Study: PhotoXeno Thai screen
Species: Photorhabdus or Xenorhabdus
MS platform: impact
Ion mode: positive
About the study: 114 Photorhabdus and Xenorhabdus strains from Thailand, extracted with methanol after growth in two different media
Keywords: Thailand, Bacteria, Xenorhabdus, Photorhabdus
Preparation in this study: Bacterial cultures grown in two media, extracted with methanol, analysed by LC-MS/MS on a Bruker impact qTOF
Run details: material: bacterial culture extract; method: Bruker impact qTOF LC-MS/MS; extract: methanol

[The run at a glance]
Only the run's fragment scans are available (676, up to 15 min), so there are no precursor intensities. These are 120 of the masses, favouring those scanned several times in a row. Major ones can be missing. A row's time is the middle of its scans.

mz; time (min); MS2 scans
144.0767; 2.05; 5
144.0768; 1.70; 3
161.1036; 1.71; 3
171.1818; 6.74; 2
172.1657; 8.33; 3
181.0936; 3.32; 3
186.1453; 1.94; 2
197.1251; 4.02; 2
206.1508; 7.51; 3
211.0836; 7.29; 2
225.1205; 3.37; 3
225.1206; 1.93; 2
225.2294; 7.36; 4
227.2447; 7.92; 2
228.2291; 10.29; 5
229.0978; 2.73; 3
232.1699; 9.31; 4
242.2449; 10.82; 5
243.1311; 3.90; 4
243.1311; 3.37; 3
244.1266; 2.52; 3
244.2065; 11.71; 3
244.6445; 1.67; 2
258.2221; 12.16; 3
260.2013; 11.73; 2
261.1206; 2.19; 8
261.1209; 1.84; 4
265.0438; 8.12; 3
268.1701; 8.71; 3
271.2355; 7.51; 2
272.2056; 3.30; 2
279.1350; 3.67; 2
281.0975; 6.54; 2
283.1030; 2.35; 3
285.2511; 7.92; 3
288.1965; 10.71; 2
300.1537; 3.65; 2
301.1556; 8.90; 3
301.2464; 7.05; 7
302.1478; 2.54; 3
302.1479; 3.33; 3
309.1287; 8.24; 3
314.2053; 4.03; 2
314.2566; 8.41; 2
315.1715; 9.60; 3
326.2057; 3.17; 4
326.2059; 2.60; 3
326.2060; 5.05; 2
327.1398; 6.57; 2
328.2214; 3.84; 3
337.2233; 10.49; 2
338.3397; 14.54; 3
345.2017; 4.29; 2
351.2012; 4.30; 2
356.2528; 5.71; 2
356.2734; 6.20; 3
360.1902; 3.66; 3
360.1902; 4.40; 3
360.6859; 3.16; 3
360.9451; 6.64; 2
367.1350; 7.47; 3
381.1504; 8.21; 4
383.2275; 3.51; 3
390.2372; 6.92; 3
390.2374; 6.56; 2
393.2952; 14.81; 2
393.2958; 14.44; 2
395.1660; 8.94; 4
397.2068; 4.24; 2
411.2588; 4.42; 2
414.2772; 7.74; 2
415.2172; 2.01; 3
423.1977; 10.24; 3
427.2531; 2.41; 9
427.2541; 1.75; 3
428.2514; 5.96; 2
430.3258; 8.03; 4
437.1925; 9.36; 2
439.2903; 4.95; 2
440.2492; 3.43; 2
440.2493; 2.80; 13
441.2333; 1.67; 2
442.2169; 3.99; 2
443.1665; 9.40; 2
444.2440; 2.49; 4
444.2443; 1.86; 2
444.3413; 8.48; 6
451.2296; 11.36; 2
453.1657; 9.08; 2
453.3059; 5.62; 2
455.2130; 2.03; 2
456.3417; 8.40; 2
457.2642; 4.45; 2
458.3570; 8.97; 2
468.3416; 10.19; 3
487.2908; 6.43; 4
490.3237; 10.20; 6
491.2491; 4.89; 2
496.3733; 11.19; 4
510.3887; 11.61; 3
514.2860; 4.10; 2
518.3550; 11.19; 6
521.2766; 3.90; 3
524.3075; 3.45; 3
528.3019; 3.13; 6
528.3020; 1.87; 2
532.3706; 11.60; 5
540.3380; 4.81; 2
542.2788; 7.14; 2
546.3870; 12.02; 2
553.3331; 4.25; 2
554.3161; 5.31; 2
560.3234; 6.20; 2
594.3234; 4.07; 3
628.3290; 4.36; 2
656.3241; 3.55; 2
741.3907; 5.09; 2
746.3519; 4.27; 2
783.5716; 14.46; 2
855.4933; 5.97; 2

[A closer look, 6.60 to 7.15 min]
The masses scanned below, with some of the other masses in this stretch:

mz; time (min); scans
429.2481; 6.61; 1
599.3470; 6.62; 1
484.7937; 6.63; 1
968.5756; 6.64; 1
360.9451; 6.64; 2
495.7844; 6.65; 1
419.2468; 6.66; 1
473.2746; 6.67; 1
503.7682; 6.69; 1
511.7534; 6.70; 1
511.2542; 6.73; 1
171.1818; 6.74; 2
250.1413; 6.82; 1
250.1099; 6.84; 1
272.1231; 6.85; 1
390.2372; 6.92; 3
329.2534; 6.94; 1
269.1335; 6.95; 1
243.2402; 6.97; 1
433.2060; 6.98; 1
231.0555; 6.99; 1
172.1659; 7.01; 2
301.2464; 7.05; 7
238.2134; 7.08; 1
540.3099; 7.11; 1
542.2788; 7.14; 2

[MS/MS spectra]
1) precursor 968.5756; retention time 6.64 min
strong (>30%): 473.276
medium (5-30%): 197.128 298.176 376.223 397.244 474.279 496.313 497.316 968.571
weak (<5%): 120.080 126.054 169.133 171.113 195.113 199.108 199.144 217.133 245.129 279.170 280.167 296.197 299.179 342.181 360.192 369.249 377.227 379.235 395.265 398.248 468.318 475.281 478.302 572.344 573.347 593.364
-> Tentatively CC(C)CC(NC(=O)C(Cc1ccccc1)NC(=O)C1CCCN1C(=O)C1CCCN1C(=O)C(NC(=O)C(NC(=O)C(NC(=O)C1CCCN1C(=O)C(N)C(C)O)C(C)C)C(C)C)C(C)C)C(=O)O or a related isomer (C49H77N9O11, [M+H]+). Estimated probability 0.51.
Peak formulas, by exact mass:
m/z 968.571 precursor
m/z 197.128 C10H17N2O2+
Candidates for C49H77N9O11 [M+H]+, with the chance of each:
CC(C)CC(NC(=O)C(Cc1ccccc1)NC(=O)C1CCCN1C(=O)C1CCCN1C(=O)C(NC(=O)C(NC(=O)C(NC(=O)C1CCCN1C(=O)C(N)C(C)O)C(C)C)C(C)C)C(C)C)C(=O)O 38%
other 62%

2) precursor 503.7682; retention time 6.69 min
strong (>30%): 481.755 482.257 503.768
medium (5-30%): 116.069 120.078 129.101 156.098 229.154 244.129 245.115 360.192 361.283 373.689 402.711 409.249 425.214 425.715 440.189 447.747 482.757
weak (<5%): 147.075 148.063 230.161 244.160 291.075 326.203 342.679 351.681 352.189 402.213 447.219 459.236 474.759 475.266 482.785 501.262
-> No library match. No confident formula. Low-mass fragments fit 116.069 C5H10NO2+.

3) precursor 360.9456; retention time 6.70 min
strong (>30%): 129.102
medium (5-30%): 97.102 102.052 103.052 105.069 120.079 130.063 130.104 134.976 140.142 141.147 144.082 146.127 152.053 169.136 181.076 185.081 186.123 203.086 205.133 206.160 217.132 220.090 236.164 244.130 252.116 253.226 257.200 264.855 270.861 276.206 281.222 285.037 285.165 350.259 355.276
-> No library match. No confident formula. Low-mass fragments fit 146.127 C6H16N3O+, 140.142 C9H18N+, 97.102 C7H13+.

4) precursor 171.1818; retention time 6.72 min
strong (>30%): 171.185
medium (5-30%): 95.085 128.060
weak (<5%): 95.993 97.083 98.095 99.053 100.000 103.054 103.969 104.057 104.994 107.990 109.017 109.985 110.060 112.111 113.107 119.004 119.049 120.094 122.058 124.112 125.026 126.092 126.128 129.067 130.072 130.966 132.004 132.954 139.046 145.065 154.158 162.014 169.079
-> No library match. No confident formula.

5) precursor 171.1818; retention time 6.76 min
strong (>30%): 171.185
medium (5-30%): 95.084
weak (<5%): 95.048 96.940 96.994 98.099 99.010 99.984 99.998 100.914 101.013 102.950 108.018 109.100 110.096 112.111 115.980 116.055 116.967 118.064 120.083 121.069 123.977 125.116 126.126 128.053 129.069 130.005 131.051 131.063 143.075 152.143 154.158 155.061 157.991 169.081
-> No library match. No confident formula.

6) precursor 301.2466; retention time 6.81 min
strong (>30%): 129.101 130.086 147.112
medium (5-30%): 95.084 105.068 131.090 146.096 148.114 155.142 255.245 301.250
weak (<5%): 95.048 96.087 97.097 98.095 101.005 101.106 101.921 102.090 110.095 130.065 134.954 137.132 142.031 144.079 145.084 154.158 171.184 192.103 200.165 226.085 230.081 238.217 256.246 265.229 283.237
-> [M+H]+ of C16H32N2O3, probably Lys-C10:0, CCCCCCCCCC(=O)NC(CCCCN)C(=O)O. Estimated probability 0.74.
Peak formulas, by exact mass:
m/z 200.165 C11H22NO2+
m/z 155.142 C10H19O+
m/z 147.112 C6H15N2O2+
m/z 146.096 C10H12N+
m/z 130.086 C6H12NO2+
m/z 129.101 C6H13N2O+
m/z 105.068 C8H9+
m/z 102.090 C5H12NO+
m/z 95.084 C7H11+
Candidates for C16H32N2O3 [M+H]+, with the chance of each:
Lys-C10:0, CCCCCCCCCC(=O)NC(CCCCN)C(=O)O 74%
other 26%

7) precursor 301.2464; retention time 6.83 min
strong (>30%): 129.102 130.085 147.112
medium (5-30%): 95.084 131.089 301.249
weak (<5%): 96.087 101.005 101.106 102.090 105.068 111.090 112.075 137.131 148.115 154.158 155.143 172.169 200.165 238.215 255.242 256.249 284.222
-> [M+H]+ of C16H32N2O3, probably Lys-C10:0, CCCCCCCCCC(=O)NC(CCCCN)C(=O)O. Estimated probability 0.76.
Peak formulas, by exact mass:
m/z 301.249 precursor
m/z 147.112 C6H15N2O2+
m/z 130.085 C6H12NO2+
m/z 129.102 C6H13N2O+
m/z 95.084 C7H11+
Candidates for C16H32N2O3 [M+H]+, with the chance of each:
Lys-C10:0, CCCCCCCCCC(=O)NC(CCCCN)C(=O)O 76%
other 24%

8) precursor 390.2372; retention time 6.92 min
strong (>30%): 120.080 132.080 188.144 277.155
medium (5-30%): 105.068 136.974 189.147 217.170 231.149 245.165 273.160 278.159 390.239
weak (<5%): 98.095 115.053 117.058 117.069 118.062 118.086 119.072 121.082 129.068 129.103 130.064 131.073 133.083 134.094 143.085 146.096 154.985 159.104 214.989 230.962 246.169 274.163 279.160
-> Best ion formula, uncertain: C21H32N3O4+. Estimated probability 0.78.
Peak formulas, by exact mass:
m/z 390.239 precursor
m/z 273.160 C16H21N2O2+
m/z 245.165 C15H21N2O+
m/z 231.149 C14H19N2O+
m/z 217.170 C14H21N2+
m/z 188.144 C13H18N+
m/z 132.080 C9H10N+
m/z 130.064 C9H8N+
m/z 105.068 C8H9+

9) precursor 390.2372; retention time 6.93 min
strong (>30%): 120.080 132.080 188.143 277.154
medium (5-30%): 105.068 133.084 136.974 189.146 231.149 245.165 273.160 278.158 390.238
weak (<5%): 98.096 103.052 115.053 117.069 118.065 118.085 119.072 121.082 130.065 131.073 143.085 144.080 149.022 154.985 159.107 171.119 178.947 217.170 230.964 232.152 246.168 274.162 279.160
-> Best ion formula, uncertain: C21H32N3O4+. Estimated probability 0.78.
Peak formulas, by exact mass:
m/z 390.238 precursor
m/z 273.160 C16H21N2O2+
m/z 245.165 C15H21N2O+
m/z 231.149 C14H19N2O+
m/z 188.143 C13H18N+
m/z 132.080 C9H10N+
m/z 105.068 C8H9+

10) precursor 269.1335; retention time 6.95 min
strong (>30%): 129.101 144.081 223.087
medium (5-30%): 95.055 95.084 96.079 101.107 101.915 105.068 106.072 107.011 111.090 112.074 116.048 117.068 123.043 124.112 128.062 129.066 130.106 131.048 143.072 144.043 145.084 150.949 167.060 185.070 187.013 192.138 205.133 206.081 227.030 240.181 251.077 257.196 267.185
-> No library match. No confident formula. Low-mass fragments fit 101.107 C5H13N2+.

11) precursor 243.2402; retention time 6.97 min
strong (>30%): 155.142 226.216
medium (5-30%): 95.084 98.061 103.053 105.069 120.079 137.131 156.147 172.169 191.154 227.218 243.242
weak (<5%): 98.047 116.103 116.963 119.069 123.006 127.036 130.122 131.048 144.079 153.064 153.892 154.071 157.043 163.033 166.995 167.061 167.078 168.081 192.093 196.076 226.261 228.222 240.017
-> Likely formula C14H30N2O ([M+H]+, ion C14H31N2O+). Estimated probability 0.82.
Peak formulas, by exact mass:
m/z 243.242 precursor
m/z 226.216 C14H28NO+ loss of NH3
m/z 172.169 C10H22NO+ loss of C4H9N
m/z 155.142 C10H19O+ loss of C4H12N2
m/z 105.069 C8H9+
m/z 98.061 C5H8NO+
m/z 95.084 C7H11+
Candidates for C14H30N2O [M+H]+, with the chance of each:
N-(2-aminoethyl)dodecanamide, CCCCCCCCCCCC(=O)NCCN 9%
N-(4-aminobutyl)decanamide, CCCCCCCCCC(=O)NCCCCN (in silico) 4%
other 87%

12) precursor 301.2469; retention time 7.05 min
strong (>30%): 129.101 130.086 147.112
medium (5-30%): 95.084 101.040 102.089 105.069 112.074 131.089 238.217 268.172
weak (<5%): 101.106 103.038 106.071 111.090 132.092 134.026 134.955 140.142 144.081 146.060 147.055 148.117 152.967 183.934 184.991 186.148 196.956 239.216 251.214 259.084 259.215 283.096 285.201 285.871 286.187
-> [M+H]+ of C16H32N2O3, probably Lys-C10:0, CCCCCCCCCC(=O)NC(CCCCN)C(=O)O. Estimated probability 0.73. Likely class: Carboxylic acids and derivatives.
Peak formulas, by exact mass:
m/z 238.217 C15H28NO+ loss of CH5NO2
m/z 147.112 C6H15N2O2+
m/z 144.081 C10H10N+
m/z 130.086 C6H12NO2+
m/z 129.101 C6H13N2O+
m/z 112.074 C6H10NO+
m/z 111.090 C6H11N2+
m/z 105.069 C8H9+
m/z 102.089 C5H12NO+
m/z 101.106 C5H13N2+
m/z 95.084 C7H11+
Candidates for C16H32N2O3 [M+H]+, with the chance of each:
Lys-C10:0, CCCCCCCCCC(=O)NC(CCCCN)C(=O)O 73%
other 27%

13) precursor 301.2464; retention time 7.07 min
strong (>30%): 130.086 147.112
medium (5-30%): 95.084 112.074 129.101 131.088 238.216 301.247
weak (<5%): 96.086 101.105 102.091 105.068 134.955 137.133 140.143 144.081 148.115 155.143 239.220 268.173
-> [M+H]+ of C16H32N2O3, probably Lys-C10:0, CCCCCCCCCC(=O)NC(CCCCN)C(=O)O. Estimated probability 0.76.
Peak formulas, by exact mass:
m/z 301.247 precursor
m/z 238.216 C15H28NO+ loss of CH5NO2
m/z 147.112 C6H15N2O2+
m/z 130.086 C6H12NO2+
m/z 129.101 C6H13N2O+
m/z 112.074 C6H10NO+
m/z 95.084 C7H11+
Candidates for C16H32N2O3 [M+H]+, with the chance of each:
Lys-C10:0, CCCCCCCCCC(=O)NC(CCCCN)C(=O)O 76%
other 24%

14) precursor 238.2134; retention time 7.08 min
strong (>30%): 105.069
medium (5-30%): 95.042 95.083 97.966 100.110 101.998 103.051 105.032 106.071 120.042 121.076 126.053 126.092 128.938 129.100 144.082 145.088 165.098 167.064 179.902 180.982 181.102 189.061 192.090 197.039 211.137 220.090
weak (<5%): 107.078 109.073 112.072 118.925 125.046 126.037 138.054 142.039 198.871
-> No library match. Tentative formulas, best first: C15H28NO+, score 0.42. Low-mass fragments fit 100.110 C6H14N+.

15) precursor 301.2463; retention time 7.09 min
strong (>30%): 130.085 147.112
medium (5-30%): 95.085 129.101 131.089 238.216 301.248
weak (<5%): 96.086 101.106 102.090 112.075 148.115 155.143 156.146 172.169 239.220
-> [M+H]+ of C16H32N2O3, probably Lys-C10:0, CCCCCCCCCC(=O)NC(CCCCN)C(=O)O. Estimated probability 0.75.
Peak formulas, by exact mass:
m/z 301.248 precursor
m/z 238.216 C15H28NO+ loss of CH5NO2
m/z 147.112 C6H15N2O2+
m/z 130.085 C6H12NO2+
m/z 129.101 C6H13N2O+
m/z 112.075 C6H10NO+
m/z 95.085 C7H11+
Candidates for C16H32N2O3 [M+H]+, with the chance of each:
Lys-C10:0, CCCCCCCCCC(=O)NC(CCCCN)C(=O)O 75%
other 25%

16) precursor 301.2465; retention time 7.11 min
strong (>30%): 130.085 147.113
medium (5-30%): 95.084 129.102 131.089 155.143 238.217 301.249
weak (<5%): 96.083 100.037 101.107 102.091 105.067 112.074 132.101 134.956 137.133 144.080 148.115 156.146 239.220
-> [M+H]+ of C16H32N2O3, probably Lys-C10:0, CCCCCCCCCC(=O)NC(CCCCN)C(=O)O. Estimated probability 0.75.
Peak formulas, by exact mass:
m/z 301.249 precursor
m/z 238.217 C15H28NO+ loss of CH5NO2
m/z 155.143 C10H19O+
m/z 147.113 C6H15N2O2+
m/z 130.085 C6H12NO2+
m/z 129.102 C6H13N2O+
m/z 112.074 C6H10NO+
m/z 95.084 C7H11+
Candidates for C16H32N2O3 [M+H]+, with the chance of each:
Lys-C10:0, CCCCCCCCCC(=O)NC(CCCCN)C(=O)O 75%
other 25%

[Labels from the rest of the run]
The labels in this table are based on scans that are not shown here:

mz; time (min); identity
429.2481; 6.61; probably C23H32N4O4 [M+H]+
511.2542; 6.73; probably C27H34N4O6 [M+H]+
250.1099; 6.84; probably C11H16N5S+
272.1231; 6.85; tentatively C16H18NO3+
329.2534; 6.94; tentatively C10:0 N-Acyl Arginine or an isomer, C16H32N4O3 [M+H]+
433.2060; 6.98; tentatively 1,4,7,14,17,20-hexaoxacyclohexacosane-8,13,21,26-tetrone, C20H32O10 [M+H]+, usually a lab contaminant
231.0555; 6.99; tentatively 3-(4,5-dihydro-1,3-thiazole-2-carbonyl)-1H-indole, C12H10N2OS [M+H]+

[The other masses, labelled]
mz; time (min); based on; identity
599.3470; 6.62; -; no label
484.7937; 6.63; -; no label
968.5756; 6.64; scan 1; tentatively CC(C)CC(NC(=O)C(Cc1ccccc1)NC(=O)C1CCCN1C(=O)C1CCCN1C(=O)C(NC(=O)C(NC(=O)C(NC(=O)C1CCCN1C(=O)C(N)C(C)O)C(C)C)C(C)C)C(C)C)C(=O)O or an isomer, C49H77N9O11 [M+H]+
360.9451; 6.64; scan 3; no label
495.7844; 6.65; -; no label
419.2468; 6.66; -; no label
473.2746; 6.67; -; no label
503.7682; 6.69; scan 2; no label
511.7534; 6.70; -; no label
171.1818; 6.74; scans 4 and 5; no label
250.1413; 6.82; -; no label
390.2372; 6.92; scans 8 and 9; tentatively C21H32N3O4+
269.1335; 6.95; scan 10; no label
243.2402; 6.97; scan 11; probably C14H30N2O [M+H]+
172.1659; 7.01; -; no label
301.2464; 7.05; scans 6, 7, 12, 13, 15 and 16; likely Lys-C10:0, C16H32N2O3 [M+H]+
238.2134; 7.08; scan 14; no label
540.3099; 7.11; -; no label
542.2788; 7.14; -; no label